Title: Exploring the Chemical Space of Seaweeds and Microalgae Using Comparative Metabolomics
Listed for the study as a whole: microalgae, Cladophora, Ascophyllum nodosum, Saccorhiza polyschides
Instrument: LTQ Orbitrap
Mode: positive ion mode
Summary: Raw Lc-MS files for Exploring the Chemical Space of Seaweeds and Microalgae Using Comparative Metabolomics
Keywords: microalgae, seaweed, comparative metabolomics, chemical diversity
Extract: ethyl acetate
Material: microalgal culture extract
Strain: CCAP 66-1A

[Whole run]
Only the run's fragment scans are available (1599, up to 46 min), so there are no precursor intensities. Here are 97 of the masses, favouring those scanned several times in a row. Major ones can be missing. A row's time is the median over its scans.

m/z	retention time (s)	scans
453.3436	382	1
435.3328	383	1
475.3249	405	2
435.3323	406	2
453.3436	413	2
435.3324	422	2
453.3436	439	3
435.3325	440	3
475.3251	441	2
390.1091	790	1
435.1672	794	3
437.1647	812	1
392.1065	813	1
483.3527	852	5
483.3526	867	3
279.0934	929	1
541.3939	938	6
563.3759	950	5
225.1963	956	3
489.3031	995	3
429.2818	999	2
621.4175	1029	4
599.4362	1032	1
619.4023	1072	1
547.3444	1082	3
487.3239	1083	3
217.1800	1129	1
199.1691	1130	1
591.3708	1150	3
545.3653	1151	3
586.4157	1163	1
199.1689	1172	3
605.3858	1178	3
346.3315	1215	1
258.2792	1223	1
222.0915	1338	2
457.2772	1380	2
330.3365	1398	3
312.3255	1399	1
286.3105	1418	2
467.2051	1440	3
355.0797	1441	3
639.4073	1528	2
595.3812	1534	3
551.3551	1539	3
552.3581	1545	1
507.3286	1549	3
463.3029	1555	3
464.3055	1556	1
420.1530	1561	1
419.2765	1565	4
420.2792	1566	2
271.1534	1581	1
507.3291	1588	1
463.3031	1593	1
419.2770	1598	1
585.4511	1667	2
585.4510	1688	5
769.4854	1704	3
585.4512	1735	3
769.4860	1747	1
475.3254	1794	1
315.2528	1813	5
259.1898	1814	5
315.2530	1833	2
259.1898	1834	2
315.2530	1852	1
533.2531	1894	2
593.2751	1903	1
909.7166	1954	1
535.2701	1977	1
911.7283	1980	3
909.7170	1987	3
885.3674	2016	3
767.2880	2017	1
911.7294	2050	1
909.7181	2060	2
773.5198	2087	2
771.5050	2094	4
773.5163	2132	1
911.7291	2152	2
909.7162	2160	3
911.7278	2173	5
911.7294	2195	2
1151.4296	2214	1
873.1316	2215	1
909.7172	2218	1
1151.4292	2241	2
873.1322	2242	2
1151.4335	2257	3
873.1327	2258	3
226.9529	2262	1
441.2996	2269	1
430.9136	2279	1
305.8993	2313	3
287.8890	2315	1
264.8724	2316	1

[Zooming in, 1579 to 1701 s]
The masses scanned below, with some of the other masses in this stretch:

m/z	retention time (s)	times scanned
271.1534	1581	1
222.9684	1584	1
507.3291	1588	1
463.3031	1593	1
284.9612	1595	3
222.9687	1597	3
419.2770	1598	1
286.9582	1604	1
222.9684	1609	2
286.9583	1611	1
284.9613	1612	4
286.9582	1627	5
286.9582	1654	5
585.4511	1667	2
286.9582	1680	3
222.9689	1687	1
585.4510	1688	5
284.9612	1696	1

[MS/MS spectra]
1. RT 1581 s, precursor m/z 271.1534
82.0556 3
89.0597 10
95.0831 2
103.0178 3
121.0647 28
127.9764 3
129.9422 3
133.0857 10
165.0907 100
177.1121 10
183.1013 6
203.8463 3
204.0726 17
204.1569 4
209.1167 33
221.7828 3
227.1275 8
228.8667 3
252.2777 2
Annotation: Formula candidates: C14H23O5+, score 0.36.

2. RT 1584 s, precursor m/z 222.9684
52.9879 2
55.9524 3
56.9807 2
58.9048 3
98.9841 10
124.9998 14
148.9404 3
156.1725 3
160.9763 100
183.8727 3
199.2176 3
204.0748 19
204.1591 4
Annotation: Best ion formula, uncertain: C4H10Cl2O4P+. Class: Organic phosphoric acids and derivatives. May be an in-source fragment.

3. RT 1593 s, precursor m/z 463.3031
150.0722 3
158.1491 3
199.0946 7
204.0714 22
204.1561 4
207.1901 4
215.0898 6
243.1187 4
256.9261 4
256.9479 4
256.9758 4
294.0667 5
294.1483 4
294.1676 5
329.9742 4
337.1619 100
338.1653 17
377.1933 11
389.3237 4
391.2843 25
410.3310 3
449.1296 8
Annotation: Best ion formula, uncertain: C25H44NaO6+.
Peaks:
199.0946: C8H16NaO4+
215.0898: C8H16NaO5+
337.1619: C16H26NaO6+
377.1933: C19H30NaO6+ (loss of C6H14)
391.2843: C24H39O4+

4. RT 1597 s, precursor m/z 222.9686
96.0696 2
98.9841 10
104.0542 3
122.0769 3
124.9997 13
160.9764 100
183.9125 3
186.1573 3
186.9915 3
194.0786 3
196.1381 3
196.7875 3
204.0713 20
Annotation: Best ion formula, uncertain: C4H10Cl2O4P+. Class: Organic phosphoric acids and derivatives. May be an in-source fragment.

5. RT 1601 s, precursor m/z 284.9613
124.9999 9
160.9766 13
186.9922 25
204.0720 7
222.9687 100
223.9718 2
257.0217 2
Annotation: [M+H]+ of C6H12Cl3O4P; a weak lead is Tris(2-chloroethyl) phosphate, O=P(OCCCl)(OCCCl)OCCCl or something close to it. Class: Organic phosphoric acids and derivatives.
Ranked candidates for C6H12Cl3O4P [M+H]+:
Tris(2-chloroethyl) phosphate, O=P(OCCCl)(OCCCl)OCCCl 0.43
not listed 0.57

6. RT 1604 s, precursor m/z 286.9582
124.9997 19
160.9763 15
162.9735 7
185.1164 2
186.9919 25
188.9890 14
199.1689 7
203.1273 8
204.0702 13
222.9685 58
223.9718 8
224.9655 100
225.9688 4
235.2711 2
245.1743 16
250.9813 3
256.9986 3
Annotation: Best ion formula, uncertain: C6H13Cl3O4P+. What was isolated is the M+2 isotope of that ion.

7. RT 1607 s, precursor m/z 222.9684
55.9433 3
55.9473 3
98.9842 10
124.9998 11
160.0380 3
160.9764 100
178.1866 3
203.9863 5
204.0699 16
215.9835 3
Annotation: Best ion formula, uncertain: C4H10Cl2O4P+. Class: Organic phosphoric acids and derivatives. May be an in-source fragment.

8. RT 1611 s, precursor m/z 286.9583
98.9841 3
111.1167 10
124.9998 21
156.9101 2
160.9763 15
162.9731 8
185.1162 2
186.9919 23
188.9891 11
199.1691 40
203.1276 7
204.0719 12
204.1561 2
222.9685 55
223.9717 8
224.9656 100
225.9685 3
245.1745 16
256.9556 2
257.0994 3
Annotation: Ion formula C6H13Cl3O4P+; adduct and structure open. What was isolated is the M+2 isotope of that ion.

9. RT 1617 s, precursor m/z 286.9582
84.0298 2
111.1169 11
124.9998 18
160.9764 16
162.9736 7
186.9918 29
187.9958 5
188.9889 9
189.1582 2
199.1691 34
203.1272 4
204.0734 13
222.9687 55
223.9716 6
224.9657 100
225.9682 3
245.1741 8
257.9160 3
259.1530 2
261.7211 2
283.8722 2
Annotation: Best ion formula, uncertain: C6H13Cl3O4P+. What was isolated is the M+2 isotope of that ion.

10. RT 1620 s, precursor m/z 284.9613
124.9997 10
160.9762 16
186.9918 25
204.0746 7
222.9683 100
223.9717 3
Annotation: [M+H]+ of C6H12Cl3O4P; a weak lead is Tris(2-chloroethyl) phosphate, O=P(OCCCl)(OCCCl)OCCCl or something close to it.
Ranked candidates for C6H12Cl3O4P [M+H]+:
Tris(2-chloroethyl) phosphate, O=P(OCCCl)(OCCCl)OCCCl 0.43
not listed 0.57

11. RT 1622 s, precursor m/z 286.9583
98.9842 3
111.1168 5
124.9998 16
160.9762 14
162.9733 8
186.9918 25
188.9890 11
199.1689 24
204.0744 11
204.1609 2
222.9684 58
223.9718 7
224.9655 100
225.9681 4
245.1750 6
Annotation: Ion formula C6H13Cl3O4P+; adduct and structure open. What was isolated is the M+2 isotope of that ion.

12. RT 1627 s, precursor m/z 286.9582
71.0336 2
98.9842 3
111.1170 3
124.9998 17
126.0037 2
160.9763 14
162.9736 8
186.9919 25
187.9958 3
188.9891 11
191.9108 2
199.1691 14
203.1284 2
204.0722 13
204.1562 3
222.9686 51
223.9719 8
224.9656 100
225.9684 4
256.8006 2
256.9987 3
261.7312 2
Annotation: Best ion formula, uncertain: C6H13Cl3O4P+. What was isolated is the M+2 isotope of that ion.

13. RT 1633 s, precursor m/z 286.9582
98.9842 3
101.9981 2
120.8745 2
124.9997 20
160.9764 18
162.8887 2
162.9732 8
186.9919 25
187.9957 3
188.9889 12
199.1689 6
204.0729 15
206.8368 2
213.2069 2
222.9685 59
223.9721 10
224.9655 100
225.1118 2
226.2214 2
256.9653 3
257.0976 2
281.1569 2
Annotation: Ion formula C6H13Cl3O4P+; adduct and structure open. What was isolated is the M+2 isotope of that ion.

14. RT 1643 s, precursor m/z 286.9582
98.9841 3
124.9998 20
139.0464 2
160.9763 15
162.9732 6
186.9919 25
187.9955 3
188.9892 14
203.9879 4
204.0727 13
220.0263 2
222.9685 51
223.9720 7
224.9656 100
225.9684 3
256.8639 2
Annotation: Best ion formula, uncertain: C6H13Cl3O4P+. What was isolated is the M+2 isotope of that ion.

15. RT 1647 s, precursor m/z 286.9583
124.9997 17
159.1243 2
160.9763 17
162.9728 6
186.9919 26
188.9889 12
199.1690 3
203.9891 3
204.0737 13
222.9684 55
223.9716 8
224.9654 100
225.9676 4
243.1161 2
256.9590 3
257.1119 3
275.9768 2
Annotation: Best ion formula, uncertain: C6H13Cl3O4P+. What was isolated is the M+2 isotope of that ion.

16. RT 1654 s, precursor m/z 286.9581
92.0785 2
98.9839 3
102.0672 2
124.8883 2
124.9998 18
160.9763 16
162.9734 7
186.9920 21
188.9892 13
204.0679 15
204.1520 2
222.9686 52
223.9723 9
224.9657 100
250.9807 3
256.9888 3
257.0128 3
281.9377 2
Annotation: Best ion formula, uncertain: C6H13Cl3O4P+. What was isolated is the M+2 isotope of that ion.

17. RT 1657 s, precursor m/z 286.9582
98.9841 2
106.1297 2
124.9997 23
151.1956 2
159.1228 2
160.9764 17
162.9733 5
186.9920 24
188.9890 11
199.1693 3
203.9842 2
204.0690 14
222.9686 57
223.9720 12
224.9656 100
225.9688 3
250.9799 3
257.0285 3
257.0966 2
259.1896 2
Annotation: Best ion formula, uncertain: C6H13Cl3O4P+. What was isolated is the M+2 isotope of that ion.

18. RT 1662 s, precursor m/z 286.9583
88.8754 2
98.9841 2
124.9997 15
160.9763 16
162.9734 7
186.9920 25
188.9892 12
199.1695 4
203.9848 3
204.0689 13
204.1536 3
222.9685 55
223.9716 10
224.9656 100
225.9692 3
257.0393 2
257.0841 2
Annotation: Ion formula C6H13Cl3O4P+; adduct and structure open. What was isolated is the M+2 isotope of that ion.

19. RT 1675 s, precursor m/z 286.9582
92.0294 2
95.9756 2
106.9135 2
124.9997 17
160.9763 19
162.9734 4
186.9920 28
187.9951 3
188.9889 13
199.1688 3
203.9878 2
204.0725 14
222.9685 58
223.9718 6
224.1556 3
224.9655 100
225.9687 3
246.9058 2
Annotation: Best ion formula, uncertain: C6H13Cl3O4P+. What was isolated is the M+2 isotope of that ion.

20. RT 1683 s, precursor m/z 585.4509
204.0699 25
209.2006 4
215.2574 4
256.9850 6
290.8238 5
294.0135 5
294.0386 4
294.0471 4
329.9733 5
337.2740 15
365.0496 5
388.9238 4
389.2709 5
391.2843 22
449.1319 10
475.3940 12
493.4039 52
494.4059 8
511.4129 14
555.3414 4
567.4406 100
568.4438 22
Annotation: Mass differences fit H2O to 567.4406. Formula candidates: C37H61O5+, score 0.90. If C37H61O5+: peaks explained: 567.4406 C37H59O4+, 493.4039 C34H53O2+, 475.3940 C34H51O+, 391.2843 C24H39O4+, 337.2740 C21H37O3+.

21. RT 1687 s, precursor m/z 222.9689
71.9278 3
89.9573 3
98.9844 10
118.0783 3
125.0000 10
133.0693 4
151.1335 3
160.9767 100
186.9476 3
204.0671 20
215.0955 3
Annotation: Best ion formula, uncertain: C4H10Cl2O4P+. May be an in-source fragment.

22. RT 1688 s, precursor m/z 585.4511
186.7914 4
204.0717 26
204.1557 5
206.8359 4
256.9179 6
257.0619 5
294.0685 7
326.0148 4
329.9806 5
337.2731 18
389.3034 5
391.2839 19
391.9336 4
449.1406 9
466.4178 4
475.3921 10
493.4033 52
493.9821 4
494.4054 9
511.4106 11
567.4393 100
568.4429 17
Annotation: Mass differences fit H2O to 567.4393. Formula candidates: C37H61O5+, score 0.96. If C37H61O5+: assigned ions: 567.4393 C37H59O4+, 493.4033 C34H53O2+, 475.3921 C34H51O+, 391.2839 C24H39O4+, 337.2731 C21H37O3+.

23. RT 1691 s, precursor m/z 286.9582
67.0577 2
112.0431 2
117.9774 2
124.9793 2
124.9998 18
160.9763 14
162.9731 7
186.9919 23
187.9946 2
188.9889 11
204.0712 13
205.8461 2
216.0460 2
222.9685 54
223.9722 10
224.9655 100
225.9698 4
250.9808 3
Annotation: Reads as inorganic or metal-containing ion.

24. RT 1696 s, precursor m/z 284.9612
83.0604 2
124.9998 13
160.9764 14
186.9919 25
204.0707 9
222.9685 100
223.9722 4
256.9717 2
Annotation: [M+H]+ of C6H12Cl3O4P; a weak lead is Tris(2-chloroethyl) phosphate, O=P(OCCCl)(OCCCl)OCCCl or something close to it. Class: Organic phosphoric acids and derivatives.
Ranked candidates for C6H12Cl3O4P [M+H]+:
Tris(2-chloroethyl) phosphate, O=P(OCCCl)(OCCCl)OCCCl 0.43
not listed 0.57

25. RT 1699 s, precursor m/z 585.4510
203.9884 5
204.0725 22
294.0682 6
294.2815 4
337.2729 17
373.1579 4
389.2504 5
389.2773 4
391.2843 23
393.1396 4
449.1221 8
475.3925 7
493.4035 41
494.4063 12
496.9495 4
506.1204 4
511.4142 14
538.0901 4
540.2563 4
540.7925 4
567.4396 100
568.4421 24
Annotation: Mass differences fit H2O to 567.4396. Formula candidates: C37H61O5+, score 0.96. If C37H61O5+: assigned ions: 567.4396 C37H59O4+, 511.4142 C34H55O3+, 493.4035 C34H53O2+, 475.3925 C34H51O+, 391.2843 C24H39O4+, 337.2729 C21H37O3+.

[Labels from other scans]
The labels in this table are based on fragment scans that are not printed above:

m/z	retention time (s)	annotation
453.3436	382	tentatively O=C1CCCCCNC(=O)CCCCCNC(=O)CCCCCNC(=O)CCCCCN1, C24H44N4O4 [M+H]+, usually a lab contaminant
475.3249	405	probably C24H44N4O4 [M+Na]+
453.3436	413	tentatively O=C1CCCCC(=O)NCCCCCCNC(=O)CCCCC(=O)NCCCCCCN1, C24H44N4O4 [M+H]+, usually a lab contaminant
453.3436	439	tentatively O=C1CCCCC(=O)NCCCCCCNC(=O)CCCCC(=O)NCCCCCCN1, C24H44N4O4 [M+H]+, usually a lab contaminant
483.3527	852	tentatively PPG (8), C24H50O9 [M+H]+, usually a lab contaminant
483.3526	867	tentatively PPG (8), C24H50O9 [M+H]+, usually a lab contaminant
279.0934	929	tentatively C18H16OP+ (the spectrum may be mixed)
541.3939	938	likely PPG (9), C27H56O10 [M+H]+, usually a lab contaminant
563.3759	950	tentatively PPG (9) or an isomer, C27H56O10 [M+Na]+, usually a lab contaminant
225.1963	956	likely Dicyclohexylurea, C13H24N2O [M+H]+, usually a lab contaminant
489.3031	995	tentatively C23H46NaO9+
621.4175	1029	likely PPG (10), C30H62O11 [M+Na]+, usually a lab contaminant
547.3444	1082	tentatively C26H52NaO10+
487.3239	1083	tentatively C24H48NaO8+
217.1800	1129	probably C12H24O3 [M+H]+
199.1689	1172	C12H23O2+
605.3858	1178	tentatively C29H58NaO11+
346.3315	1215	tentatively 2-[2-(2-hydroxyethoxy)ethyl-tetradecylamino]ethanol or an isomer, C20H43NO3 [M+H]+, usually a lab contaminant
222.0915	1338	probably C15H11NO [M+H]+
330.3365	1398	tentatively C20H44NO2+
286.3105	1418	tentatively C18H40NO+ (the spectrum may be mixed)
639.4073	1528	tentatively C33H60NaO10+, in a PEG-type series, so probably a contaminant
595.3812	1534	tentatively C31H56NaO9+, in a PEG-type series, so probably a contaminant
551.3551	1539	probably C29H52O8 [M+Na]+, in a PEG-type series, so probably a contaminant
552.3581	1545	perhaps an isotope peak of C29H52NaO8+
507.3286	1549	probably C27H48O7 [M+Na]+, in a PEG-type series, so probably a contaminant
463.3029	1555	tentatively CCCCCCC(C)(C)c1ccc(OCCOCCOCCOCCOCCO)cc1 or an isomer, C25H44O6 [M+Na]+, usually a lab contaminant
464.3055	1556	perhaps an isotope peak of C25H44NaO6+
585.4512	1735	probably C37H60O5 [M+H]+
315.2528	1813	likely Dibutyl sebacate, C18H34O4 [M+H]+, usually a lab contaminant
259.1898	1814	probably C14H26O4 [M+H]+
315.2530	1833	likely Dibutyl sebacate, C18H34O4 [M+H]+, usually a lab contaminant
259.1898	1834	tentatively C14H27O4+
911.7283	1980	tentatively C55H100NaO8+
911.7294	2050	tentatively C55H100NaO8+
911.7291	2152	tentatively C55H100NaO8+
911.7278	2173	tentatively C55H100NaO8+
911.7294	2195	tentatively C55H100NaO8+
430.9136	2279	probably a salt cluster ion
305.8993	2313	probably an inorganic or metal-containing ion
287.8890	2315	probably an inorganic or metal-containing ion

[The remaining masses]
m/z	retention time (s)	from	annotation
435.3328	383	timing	probably [M+H-H2O]+ of the molecule that gives 453.3436 (tentatively O=C1CCCCCNC(=O)CCCCCNC(=O)CCCCCNC(=O)CCCCCN1), usually a lab contaminant
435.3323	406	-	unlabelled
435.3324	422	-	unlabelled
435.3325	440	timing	probably [M+H-H2O]+ of the molecule that gives 453.3436 (tentatively O=C1CCCCC(=O)NCCCCCCNC(=O)CCCCC(=O)NCCCCCCN1), usually a lab contaminant
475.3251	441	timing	probably [M+Na]+ of the molecule that gives 453.3436 (tentatively O=C1CCCCC(=O)NCCCCCCNC(=O)CCCCC(=O)NCCCCCCN1), usually a lab contaminant
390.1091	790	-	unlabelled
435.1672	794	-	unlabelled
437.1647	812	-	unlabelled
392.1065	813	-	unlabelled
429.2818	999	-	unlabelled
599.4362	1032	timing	probably [M+H]+ of the molecule that gives 621.4175 (likely PPG (10)), usually a lab contaminant
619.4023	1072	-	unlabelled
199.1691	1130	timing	probably [M+H-H2O]+ of the molecule that gives 217.1800 (C12H24O3)
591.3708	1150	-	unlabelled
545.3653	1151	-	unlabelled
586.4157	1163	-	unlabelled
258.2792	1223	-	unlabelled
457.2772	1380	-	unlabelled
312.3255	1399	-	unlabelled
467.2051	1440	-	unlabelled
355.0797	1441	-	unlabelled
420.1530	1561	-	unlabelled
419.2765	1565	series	likely a PEG-type polymer or detergent, one of a series with steps of C2H4O
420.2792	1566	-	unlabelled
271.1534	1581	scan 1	unlabelled
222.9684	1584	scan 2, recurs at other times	tentatively C4H10Cl2O4P+ (perhaps background, or a peak's tail)
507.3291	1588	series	likely a PEG-type polymer or detergent, one of a series with steps of C2H4O
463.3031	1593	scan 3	tentatively C25H44NaO6+, in a PEG-type series, so probably a contaminant
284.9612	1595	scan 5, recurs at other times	tentatively Tris(2-chloroethyl) phosphate or an isomer, C6H12Cl3O4P [M+H]+, usually a lab contaminant (perhaps background, or a peak's tail)
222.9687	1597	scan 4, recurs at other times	tentatively C4H10Cl2O4P+ (perhaps background, or a peak's tail)
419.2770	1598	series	likely a PEG-type polymer or detergent, one of a series with steps of C2H4O
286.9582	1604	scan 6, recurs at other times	perhaps an isotope peak of C6H13Cl3O4P+ (perhaps background, or a peak's tail)
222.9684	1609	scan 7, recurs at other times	tentatively C4H10Cl2O4P+ (perhaps background, or a peak's tail)
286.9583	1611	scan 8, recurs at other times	perhaps an isotope peak of C6H13Cl3O4P+ (perhaps background, or a peak's tail)
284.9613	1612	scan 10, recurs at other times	tentatively Tris(2-chloroethyl) phosphate or an isomer, C6H12Cl3O4P [M+H]+, usually a lab contaminant (perhaps background, or a peak's tail)
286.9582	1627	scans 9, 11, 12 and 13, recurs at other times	perhaps an isotope peak of C6H13Cl3O4P+ (perhaps background, or a peak's tail)
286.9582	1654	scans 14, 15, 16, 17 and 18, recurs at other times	perhaps an isotope peak of C6H13Cl3O4P+ (perhaps background, or a peak's tail)
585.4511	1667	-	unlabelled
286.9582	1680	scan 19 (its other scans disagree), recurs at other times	perhaps an isotope peak of C6H13Cl3O4P+ (perhaps background, or a peak's tail)
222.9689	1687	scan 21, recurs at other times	tentatively C4H10Cl2O4P+ (perhaps background, or a peak's tail)
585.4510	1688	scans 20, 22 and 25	unlabelled
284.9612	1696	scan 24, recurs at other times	tentatively Tris(2-chloroethyl) phosphate or an isomer, C6H12Cl3O4P [M+H]+, usually a lab contaminant (perhaps background, or a peak's tail)
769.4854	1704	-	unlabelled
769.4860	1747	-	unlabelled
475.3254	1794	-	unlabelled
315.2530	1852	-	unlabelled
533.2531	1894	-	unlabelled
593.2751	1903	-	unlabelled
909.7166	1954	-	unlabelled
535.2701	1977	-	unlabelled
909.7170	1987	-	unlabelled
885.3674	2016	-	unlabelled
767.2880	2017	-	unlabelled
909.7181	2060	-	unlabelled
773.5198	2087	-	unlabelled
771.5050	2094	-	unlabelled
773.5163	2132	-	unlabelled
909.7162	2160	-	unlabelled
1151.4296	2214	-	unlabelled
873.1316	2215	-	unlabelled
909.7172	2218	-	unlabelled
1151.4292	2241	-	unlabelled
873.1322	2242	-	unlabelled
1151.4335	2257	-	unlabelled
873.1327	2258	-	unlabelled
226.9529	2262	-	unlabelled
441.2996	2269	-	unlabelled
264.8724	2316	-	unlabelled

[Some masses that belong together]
- At 382 s, 2 masses probably come from one molecule, tentatively O=C1CCCCCNC(=O)CCCCCNC(=O)CCCCCNC(=O)CCCCCN1 (C24H44N4O4), usually a lab contaminant: 453.3436 [M+H]+ and 435.3328 [M+H-H2O]+.
- At 439 s, 3 masses probably come from one molecule, tentatively O=C1CCCCC(=O)NCCCCCCNC(=O)CCCCC(=O)NCCCCCCN1 (C24H44N4O4), usually a lab contaminant: 453.3436 [M+H]+, 475.3251 [M+Na]+ and 435.3325 [M+H-H2O]+.
- At 1029 s, 2 masses probably come from one molecule, likely PPG (10) (C30H62O11), usually a lab contaminant: 621.4175 [M+Na]+ and 599.4362 [M+H]+.
- At 1129 s, 2 masses probably come from one molecule, C12H24O3: 217.1800 [M+H]+ and 199.1691 [M+H-H2O]+.